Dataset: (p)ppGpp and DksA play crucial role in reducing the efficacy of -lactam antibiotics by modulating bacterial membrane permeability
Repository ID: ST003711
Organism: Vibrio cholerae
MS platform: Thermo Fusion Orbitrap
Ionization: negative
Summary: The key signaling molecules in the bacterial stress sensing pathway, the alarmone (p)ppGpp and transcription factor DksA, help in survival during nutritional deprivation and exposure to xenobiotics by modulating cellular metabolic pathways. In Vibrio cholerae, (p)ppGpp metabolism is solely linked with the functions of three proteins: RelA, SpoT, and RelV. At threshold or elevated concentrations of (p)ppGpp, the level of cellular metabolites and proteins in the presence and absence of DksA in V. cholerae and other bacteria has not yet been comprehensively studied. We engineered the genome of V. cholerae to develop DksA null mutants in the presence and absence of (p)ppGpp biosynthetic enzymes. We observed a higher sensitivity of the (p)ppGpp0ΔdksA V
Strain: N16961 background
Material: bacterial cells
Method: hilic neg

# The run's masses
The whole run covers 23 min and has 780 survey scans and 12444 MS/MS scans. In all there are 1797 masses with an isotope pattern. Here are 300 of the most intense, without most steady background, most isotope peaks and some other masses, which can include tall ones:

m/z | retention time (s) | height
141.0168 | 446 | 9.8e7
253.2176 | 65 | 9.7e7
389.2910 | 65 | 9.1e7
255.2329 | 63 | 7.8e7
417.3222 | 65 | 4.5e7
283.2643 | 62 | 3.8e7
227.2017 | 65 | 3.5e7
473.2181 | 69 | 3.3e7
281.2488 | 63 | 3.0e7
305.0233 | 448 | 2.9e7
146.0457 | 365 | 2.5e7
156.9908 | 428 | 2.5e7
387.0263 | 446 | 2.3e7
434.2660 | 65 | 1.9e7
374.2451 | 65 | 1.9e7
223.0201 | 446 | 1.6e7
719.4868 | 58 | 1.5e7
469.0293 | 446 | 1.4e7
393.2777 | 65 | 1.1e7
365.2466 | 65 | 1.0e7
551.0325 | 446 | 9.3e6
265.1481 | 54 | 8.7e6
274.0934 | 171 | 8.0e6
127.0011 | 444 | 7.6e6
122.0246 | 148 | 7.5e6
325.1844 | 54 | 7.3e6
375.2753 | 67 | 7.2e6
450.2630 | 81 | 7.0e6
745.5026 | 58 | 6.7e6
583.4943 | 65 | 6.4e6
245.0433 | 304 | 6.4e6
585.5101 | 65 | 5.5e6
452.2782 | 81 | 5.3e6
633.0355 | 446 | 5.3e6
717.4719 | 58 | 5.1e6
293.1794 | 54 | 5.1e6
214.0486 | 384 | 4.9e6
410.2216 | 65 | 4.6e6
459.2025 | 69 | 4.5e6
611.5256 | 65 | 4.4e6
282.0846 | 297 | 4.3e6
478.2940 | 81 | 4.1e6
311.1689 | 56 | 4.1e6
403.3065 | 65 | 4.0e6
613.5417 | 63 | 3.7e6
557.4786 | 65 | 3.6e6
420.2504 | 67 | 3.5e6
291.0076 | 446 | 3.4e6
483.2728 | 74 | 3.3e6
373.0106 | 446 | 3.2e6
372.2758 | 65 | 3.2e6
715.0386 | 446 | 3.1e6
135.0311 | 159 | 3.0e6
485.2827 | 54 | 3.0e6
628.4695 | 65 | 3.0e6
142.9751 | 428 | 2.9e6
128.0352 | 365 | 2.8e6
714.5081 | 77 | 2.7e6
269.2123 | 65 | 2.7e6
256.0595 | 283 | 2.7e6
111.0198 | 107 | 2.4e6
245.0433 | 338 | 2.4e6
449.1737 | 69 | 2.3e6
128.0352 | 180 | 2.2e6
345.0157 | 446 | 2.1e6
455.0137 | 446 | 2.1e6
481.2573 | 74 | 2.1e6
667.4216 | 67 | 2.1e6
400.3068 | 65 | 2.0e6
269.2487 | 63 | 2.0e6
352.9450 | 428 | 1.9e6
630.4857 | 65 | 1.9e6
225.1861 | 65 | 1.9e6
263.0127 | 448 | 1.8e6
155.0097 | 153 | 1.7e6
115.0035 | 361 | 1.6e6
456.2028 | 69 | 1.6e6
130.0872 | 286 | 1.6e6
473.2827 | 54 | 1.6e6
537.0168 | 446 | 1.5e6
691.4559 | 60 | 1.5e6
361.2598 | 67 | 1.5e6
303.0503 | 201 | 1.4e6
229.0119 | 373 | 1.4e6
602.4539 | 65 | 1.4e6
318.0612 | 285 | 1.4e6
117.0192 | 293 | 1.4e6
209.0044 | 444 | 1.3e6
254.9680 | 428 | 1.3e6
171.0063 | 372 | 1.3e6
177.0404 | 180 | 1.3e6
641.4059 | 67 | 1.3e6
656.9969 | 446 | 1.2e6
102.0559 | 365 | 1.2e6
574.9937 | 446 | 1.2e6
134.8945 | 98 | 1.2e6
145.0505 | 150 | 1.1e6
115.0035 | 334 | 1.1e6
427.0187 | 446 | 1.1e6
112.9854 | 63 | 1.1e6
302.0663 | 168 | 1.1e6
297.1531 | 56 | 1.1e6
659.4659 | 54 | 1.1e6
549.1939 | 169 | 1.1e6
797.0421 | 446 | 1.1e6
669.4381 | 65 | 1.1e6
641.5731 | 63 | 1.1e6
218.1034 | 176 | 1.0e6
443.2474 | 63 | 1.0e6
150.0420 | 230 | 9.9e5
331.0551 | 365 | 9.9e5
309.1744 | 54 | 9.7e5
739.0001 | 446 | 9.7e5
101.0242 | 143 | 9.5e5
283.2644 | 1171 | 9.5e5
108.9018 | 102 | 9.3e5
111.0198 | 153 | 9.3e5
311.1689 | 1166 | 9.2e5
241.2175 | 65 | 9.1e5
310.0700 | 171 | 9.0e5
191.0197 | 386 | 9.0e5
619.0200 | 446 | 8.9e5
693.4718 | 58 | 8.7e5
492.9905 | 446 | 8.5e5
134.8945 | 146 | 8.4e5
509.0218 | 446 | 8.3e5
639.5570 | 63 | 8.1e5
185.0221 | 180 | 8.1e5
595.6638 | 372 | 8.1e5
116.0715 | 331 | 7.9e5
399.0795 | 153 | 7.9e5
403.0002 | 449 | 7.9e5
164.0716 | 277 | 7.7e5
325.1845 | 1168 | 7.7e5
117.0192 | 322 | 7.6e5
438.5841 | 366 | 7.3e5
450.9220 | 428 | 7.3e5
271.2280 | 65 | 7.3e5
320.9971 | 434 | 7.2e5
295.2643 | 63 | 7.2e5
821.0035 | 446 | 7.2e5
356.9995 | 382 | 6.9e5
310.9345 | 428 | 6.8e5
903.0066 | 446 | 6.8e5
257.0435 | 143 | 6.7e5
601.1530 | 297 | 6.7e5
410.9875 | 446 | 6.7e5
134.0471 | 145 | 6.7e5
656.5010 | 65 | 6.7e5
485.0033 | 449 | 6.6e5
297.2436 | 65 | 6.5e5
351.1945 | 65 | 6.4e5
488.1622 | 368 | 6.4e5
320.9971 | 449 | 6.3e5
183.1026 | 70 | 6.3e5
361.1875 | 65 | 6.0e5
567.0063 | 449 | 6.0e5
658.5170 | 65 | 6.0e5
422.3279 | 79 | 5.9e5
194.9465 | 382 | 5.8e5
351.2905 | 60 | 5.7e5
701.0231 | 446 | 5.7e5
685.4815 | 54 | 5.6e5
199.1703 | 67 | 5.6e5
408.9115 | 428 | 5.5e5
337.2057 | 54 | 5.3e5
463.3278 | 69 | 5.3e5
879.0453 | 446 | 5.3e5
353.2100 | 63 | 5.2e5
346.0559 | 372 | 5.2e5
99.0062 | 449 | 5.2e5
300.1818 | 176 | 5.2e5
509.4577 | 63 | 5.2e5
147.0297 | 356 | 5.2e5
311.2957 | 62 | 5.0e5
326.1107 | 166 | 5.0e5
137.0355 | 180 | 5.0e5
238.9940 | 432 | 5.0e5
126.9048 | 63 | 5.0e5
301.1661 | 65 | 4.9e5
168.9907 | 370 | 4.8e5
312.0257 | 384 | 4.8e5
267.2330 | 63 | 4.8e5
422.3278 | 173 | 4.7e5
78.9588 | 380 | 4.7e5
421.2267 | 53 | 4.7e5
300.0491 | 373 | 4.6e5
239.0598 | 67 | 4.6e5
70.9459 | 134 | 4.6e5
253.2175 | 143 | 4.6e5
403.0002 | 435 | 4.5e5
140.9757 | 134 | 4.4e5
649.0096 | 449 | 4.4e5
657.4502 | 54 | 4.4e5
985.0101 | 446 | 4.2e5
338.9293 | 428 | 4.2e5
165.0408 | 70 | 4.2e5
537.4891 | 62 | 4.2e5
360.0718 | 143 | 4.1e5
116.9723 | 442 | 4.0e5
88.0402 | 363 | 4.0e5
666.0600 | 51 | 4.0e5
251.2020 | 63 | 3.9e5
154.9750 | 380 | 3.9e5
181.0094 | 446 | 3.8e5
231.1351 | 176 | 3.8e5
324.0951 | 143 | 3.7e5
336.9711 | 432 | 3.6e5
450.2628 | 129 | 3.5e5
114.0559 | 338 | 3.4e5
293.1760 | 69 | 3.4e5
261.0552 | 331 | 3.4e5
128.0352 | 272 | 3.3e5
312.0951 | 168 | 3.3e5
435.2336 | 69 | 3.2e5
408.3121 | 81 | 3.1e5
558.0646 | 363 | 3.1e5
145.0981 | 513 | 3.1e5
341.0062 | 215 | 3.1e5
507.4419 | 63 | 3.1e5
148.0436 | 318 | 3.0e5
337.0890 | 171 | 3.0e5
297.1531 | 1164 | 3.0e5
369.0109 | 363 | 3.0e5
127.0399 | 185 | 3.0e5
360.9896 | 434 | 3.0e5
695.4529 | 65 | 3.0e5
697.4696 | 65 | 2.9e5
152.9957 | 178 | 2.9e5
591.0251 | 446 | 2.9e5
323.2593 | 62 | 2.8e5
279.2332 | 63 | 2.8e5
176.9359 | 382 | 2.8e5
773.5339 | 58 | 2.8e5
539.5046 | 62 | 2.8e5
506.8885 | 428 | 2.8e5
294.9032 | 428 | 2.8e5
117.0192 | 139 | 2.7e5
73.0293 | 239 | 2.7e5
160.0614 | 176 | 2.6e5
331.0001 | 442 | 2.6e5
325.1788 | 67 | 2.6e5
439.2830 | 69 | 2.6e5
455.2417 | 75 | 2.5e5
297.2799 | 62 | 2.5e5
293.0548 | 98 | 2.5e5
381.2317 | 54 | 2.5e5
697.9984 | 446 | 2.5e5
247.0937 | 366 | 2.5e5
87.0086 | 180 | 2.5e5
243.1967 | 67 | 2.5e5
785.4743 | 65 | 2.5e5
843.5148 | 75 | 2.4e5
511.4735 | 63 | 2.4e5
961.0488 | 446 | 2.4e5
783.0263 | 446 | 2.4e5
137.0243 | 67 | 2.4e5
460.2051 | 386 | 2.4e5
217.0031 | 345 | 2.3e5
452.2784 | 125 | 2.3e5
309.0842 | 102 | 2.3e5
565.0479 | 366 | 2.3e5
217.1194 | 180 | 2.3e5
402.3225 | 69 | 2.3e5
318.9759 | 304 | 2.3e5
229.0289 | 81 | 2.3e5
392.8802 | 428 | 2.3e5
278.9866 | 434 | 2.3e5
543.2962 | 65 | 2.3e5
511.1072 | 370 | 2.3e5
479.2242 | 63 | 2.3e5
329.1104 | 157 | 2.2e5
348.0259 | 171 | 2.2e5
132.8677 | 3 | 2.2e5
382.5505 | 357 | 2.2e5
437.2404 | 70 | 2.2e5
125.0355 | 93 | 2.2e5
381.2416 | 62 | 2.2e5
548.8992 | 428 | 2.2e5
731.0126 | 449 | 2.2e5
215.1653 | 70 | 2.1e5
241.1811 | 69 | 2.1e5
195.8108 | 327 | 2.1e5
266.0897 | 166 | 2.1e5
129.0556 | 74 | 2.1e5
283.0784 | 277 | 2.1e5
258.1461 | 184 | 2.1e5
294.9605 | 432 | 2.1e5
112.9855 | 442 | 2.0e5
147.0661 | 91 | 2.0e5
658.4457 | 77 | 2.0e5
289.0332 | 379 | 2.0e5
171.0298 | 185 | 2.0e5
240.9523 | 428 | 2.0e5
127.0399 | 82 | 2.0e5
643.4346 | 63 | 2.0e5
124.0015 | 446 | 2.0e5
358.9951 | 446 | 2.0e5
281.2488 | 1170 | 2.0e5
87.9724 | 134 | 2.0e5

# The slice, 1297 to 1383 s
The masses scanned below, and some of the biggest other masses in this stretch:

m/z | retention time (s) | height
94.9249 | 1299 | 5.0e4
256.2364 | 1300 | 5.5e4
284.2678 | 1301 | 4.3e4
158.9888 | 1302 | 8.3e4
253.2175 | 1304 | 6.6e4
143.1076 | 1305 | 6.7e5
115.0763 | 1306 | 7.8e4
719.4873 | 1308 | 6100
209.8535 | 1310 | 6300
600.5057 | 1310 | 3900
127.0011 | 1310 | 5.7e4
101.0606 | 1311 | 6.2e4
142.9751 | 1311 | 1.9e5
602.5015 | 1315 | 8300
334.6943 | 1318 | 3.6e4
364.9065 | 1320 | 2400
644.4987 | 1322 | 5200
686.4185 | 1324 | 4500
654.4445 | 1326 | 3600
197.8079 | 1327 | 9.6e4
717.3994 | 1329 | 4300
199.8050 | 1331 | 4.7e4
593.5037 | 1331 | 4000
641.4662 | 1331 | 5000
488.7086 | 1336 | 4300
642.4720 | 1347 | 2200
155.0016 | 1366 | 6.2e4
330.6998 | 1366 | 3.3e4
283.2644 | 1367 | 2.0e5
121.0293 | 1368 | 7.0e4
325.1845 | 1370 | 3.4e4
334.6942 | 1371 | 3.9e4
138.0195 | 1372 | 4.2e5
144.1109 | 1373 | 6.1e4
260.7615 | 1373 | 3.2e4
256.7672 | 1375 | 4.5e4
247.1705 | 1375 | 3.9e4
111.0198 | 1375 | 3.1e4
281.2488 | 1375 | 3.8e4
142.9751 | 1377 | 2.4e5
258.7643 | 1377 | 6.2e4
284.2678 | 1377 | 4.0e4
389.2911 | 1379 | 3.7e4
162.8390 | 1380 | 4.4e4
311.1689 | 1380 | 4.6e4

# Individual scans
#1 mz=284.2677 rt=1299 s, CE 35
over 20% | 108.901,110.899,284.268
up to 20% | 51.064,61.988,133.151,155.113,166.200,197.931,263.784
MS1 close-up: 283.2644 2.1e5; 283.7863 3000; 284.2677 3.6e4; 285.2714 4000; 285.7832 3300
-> Tentative composition C18H35O2-. What was isolated is the M+1 isotope of that ion.

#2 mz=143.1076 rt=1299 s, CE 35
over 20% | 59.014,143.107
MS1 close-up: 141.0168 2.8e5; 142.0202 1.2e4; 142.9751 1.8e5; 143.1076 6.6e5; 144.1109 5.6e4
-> Likely formula C8H16O2 ([M-H]-, ion C8H15O2-).
Ranked candidates for C8H16O2 [M-H]-: Hexyl acetate, CCCCCCOC(C)=O: 0.25; other: 0.75
Peaks: m/z 59.014 C2H3O2- (C6H12 lost); m/z 143.107 C8H15O2- (precursor)

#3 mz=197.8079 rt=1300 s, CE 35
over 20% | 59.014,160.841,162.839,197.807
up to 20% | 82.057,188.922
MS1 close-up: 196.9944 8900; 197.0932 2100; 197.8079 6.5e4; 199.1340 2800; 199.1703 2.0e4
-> Likely inorganic or metal-containing ion.

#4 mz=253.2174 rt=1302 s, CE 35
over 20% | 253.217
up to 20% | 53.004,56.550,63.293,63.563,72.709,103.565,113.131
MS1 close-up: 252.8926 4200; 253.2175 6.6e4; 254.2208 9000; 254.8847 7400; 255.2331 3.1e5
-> Tentative composition C16H29O2-. This scan alone may not settle the call.

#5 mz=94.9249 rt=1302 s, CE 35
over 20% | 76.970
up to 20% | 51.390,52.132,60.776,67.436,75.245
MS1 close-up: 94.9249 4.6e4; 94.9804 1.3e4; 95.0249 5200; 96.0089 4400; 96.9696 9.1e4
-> Likely inorganic or metal-containing ion. This scan alone may not settle the call.

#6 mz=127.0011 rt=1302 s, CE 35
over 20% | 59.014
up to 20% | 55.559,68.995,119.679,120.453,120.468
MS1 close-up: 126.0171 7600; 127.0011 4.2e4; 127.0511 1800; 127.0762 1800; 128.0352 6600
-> Tentative composition C3H2F3O2-. This scan alone may not settle the call. Much of the strong signal is not assigned to this ion.

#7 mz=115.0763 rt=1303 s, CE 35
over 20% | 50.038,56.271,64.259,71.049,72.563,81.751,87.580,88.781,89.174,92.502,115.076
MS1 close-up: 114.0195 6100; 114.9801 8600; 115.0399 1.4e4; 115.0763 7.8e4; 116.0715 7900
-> Tentative composition C6H11O2-. This scan alone may not settle the call. Much of the strong signal is not assigned to this ion.

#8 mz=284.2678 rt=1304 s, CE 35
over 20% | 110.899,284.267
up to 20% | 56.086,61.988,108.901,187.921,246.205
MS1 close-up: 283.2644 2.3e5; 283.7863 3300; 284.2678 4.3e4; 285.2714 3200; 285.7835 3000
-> Tentative composition C18H35O2-. What was isolated is the M+1 isotope of that ion.

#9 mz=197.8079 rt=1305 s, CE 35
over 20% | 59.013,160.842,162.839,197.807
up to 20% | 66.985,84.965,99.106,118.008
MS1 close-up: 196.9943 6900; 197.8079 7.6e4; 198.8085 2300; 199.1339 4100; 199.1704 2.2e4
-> Likely inorganic or metal-containing ion.

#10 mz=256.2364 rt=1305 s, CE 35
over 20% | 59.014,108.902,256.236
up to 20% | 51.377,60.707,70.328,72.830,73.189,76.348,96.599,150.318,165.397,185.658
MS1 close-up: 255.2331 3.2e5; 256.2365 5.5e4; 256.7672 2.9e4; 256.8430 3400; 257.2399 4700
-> The ion is C16H31O2-. What was isolated is the M+1 isotope of that ion.

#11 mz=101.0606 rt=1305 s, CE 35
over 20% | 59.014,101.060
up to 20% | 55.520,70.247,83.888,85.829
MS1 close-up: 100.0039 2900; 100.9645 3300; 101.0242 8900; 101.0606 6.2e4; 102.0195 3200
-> Likely formula C5H10O2 ([M-H]-, ion C5H9O2-). This scan alone may not settle the call.
Peaks: m/z 59.014 C2H3O2- (C3H6 lost); m/z 101.060 C5H9O2- (precursor)

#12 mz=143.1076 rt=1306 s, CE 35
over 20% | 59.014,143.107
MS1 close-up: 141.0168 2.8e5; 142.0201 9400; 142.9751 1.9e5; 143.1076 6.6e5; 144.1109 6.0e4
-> Likely formula C8H16O2 ([M-H]-, ion C8H15O2-). This scan alone may not settle the call.
Ranked candidates for C8H16O2 [M-H]-: Hexyl acetate, CCCCCCOC(C)=O: 0.22; other: 0.78
Peaks: m/z 59.014 C2H3O2- (C6H12 lost); m/z 143.107 C8H15O2- (precursor)

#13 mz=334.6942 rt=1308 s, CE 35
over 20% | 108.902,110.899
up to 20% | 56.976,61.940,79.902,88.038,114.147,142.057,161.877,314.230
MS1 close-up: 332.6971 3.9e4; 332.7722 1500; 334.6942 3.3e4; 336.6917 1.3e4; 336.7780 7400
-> Likely inorganic or metal-containing ion.

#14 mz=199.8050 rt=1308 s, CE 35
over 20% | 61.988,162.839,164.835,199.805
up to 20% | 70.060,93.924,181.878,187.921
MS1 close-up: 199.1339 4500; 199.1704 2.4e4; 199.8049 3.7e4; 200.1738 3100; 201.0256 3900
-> Likely inorganic or metal-containing ion. This scan alone may not settle the call.

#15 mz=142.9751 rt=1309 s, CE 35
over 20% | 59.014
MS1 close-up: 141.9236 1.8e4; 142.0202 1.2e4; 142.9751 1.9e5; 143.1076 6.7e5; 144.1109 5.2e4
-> Tentative composition C2H4ClO5-. This ion alone may not settle the call. The spectrum may be mixed.

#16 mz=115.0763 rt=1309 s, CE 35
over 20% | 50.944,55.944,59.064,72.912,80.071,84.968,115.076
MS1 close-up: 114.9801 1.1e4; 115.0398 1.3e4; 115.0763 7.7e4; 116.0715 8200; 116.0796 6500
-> Tentative composition C6H11O2-. This scan alone may not settle the call. Much of the strong signal is not assigned to this ion.

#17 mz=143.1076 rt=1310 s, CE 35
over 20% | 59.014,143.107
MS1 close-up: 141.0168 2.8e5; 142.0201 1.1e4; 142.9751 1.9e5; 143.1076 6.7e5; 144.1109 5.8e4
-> Likely formula C8H16O2 ([M-H]-, ion C8H15O2-).
Ranked candidates for C8H16O2 [M-H]-: Hexyl acetate, CCCCCCOC(C)=O: 0.25; other: 0.75
Peaks: m/z 59.014 C2H3O2- (C6H12 lost); m/z 143.107 C8H15O2- (precursor)

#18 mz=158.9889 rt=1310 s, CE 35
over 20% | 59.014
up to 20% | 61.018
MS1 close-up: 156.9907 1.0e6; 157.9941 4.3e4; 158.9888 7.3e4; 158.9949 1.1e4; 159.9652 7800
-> Formula candidates: C3H8ClO3S- 0.11. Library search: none.

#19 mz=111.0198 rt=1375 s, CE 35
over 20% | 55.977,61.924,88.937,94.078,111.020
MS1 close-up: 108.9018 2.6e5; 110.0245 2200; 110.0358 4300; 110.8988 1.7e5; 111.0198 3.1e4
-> Likely inorganic or metal-containing ion. The spectrum may be mixed.

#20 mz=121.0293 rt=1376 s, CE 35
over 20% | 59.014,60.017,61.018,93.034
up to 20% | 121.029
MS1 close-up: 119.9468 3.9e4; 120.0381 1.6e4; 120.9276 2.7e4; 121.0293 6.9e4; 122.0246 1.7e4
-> Likely formula C7H6O2 ([M-H]-, ion C7H5O2-).

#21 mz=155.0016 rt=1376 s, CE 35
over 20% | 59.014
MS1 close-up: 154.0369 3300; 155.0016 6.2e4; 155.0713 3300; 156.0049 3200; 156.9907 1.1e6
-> Tentative composition C3H7O5S-. This spectrum alone may not be enough to confirm it.
Ranked candidates for C3H8O5S [M-H]-: LLQ, O=S(=O)(O)CC(O)CO: 0.45; 2,2-dihydroxypropane-1-sulfonic acid, CC(O)(O)CS(=O)(=O)O: 0.03; other: 0.52
Peaks: m/z 59.014 C2H3O2- (CH4O3S lost)

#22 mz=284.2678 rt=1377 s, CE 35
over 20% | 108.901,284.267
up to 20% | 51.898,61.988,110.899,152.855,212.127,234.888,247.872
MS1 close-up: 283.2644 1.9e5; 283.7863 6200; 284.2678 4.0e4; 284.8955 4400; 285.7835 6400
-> Tentative composition C18H35O2-. What was isolated is the M+1 isotope of that ion.

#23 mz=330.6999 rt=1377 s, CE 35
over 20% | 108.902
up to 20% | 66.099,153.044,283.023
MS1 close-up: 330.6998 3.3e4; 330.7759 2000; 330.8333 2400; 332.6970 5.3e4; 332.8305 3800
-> Likely inorganic or metal-containing ion. This scan alone may not settle the call.

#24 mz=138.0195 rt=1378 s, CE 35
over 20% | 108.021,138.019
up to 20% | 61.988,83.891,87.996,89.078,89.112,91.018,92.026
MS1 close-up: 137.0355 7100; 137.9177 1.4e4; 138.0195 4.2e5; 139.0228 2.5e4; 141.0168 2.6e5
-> The ion is C6H4NO3-.

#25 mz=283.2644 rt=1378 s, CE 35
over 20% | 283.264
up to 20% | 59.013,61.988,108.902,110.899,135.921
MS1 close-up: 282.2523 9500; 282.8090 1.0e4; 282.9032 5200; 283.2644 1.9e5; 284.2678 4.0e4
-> Tentative composition C18H35O2-. This scan alone may not settle the call.

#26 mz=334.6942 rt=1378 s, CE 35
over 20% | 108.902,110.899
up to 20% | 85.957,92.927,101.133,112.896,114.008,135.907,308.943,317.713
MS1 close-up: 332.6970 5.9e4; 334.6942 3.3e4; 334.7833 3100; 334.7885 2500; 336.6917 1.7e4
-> Likely inorganic or metal-containing ion.

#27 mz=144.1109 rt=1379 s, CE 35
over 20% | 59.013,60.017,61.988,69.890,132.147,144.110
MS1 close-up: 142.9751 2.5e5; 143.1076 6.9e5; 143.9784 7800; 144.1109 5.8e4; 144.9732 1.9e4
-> The ion is C8H15O2-. What was isolated is the M+1 isotope of that ion.

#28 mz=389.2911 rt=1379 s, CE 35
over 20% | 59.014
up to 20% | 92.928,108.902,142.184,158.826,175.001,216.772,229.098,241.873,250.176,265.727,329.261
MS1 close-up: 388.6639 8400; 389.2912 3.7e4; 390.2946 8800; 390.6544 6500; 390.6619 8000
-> Formula candidates: C21H41O6- 0.46. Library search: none.

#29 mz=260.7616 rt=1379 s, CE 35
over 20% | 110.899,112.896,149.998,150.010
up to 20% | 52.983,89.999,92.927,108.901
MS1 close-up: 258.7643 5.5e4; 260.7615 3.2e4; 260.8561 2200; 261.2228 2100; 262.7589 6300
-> Likely inorganic or metal-containing ion.

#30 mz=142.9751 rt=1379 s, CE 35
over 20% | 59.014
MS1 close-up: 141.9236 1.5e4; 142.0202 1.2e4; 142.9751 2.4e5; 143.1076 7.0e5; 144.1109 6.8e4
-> Tentative composition C2H4ClO5-. This ion alone may not settle the call. The spectrum may be mixed.

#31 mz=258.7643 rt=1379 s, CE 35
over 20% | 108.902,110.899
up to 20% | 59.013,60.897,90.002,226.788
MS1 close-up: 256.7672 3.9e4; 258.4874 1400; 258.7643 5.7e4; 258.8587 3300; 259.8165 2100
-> Likely inorganic or metal-containing ion.

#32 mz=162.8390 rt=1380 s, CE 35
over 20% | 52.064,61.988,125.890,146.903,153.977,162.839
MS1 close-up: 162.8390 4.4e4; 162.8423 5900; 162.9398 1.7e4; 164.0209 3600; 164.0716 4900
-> Likely inorganic or metal-containing ion.

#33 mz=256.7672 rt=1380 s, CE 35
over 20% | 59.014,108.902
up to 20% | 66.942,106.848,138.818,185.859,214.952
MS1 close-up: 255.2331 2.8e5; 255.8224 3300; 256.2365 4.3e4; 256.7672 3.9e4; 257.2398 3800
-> Likely inorganic or metal-containing ion. The spectrum may be mixed.

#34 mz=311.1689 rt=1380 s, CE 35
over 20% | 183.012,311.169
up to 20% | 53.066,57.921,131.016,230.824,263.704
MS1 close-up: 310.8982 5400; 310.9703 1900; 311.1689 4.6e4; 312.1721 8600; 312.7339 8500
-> Tentative composition C17H27O3S-.
Ranked candidates for C17H28O3S [M-H]-: C11-LAS, CCCCCCC(CCCC)c1ccc(S(=O)(=O)O)cc1: 0.15; 4-undecan-3-ylbenzenesulfonic acid, CCCCCCCCC(CC)c1ccc(S(=O)(=O)O)cc1: 0.04; other: 0.81
Peaks: m/z 183.012 C8H7O3S-; m/z 311.169 C17H27O3S- (precursor)

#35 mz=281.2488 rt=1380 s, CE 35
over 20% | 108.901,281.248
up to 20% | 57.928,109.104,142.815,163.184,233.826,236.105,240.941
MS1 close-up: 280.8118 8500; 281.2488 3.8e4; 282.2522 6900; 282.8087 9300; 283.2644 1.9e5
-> Tentative composition C18H33O2-. Much of the strong signal is not assigned to this ion.

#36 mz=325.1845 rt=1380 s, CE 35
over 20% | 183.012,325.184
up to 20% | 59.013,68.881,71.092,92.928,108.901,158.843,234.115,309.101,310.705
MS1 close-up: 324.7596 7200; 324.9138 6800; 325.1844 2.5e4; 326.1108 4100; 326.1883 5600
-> Tentative composition C18H29O3S-. This scan alone may not settle the call.

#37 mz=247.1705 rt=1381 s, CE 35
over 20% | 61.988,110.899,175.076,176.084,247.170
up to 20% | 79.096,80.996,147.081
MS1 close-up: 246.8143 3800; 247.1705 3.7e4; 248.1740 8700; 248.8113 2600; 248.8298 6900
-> Tentative composition C16H23O2-.
Peaks: m/z 147.081 C10H11O-; m/z 175.076 C11H11O2- (C5H12 lost); m/z 176.084 C11H12O2-•; m/z 247.170 C16H23O2- (precursor)

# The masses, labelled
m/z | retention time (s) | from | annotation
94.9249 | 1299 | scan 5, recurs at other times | probably an inorganic or metal-containing ion (perhaps background, or a peak's tail)
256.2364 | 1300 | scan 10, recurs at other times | perhaps an isotope peak of C16H31O2- (perhaps background, or a peak's tail)
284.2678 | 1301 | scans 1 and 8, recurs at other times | perhaps an isotope peak of C18H35O2- (perhaps background, or a peak's tail)
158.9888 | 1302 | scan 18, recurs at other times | unlabelled (perhaps background, or a peak's tail)
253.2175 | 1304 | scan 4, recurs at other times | tentatively C16H29O2- (perhaps background, or a peak's tail)
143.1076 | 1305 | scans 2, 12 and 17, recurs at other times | probably C8H16O2 [M-H]- (perhaps background, or a peak's tail)
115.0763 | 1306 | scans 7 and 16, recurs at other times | tentatively C6H11O2- (the spectrum may be mixed) (perhaps background, or a peak's tail)
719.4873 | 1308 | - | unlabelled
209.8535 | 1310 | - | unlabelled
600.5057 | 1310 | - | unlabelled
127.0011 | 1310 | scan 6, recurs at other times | tentatively C3H2F3O2- (the spectrum may be mixed) (perhaps background, or a peak's tail)
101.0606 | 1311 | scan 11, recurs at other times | probably C5H10O2 [M-H]- (perhaps background, or a peak's tail)
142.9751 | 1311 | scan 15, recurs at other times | tentatively C2H4ClO5- (the spectrum may be mixed) (perhaps background, or a peak's tail)
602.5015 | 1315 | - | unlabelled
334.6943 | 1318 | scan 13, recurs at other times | probably an inorganic or metal-containing ion (perhaps background, or a peak's tail)
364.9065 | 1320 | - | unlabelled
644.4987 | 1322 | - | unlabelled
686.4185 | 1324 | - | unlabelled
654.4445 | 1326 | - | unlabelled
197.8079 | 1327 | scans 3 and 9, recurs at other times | probably an inorganic or metal-containing ion (perhaps background, or a peak's tail)
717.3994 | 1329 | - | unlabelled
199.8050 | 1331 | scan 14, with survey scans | probably an isotope peak of 197.8079
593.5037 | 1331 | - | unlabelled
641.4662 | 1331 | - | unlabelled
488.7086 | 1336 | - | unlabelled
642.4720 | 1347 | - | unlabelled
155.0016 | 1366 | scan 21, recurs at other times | tentatively C3H7O5S- (perhaps background, or a peak's tail)
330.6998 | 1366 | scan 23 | probably an inorganic or metal-containing ion
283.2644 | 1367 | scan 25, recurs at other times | tentatively C18H35O2- (perhaps background, or a peak's tail)
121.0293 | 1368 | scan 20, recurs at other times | probably C7H6O2 [M-H]- (perhaps background, or a peak's tail)
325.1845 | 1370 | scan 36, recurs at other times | tentatively C18H29O3S- (perhaps background, or a peak's tail)
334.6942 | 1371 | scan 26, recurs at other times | probably an inorganic or metal-containing ion (perhaps background, or a peak's tail)
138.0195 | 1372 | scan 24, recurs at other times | probably C6H4NO3- (perhaps background, or a peak's tail)
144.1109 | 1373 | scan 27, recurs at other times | perhaps an isotope peak of C8H15O2- (perhaps background, or a peak's tail)
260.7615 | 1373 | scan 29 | probably an inorganic or metal-containing ion
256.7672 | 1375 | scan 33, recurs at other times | probably an inorganic or metal-containing ion (perhaps background, or a peak's tail)
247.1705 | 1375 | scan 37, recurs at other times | tentatively C16H23O2- (perhaps background, or a peak's tail)
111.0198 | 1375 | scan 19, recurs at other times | probably an inorganic or metal-containing ion (perhaps background, or a peak's tail)
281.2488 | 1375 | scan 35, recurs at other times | tentatively C18H33O2- (the spectrum may be mixed) (perhaps background, or a peak's tail)
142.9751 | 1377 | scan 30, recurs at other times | tentatively C2H4ClO5- (the spectrum may be mixed) (perhaps background, or a peak's tail)
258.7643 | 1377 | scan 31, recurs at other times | probably an inorganic or metal-containing ion (perhaps background, or a peak's tail)
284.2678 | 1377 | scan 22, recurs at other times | perhaps an isotope peak of C18H35O2- (perhaps background, or a peak's tail)
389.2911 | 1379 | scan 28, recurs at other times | unlabelled (perhaps background, or a peak's tail)
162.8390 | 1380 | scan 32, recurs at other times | probably an inorganic or metal-containing ion (perhaps background, or a peak's tail)
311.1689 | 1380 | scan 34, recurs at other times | tentatively C17H27O3S- (perhaps background, or a peak's tail)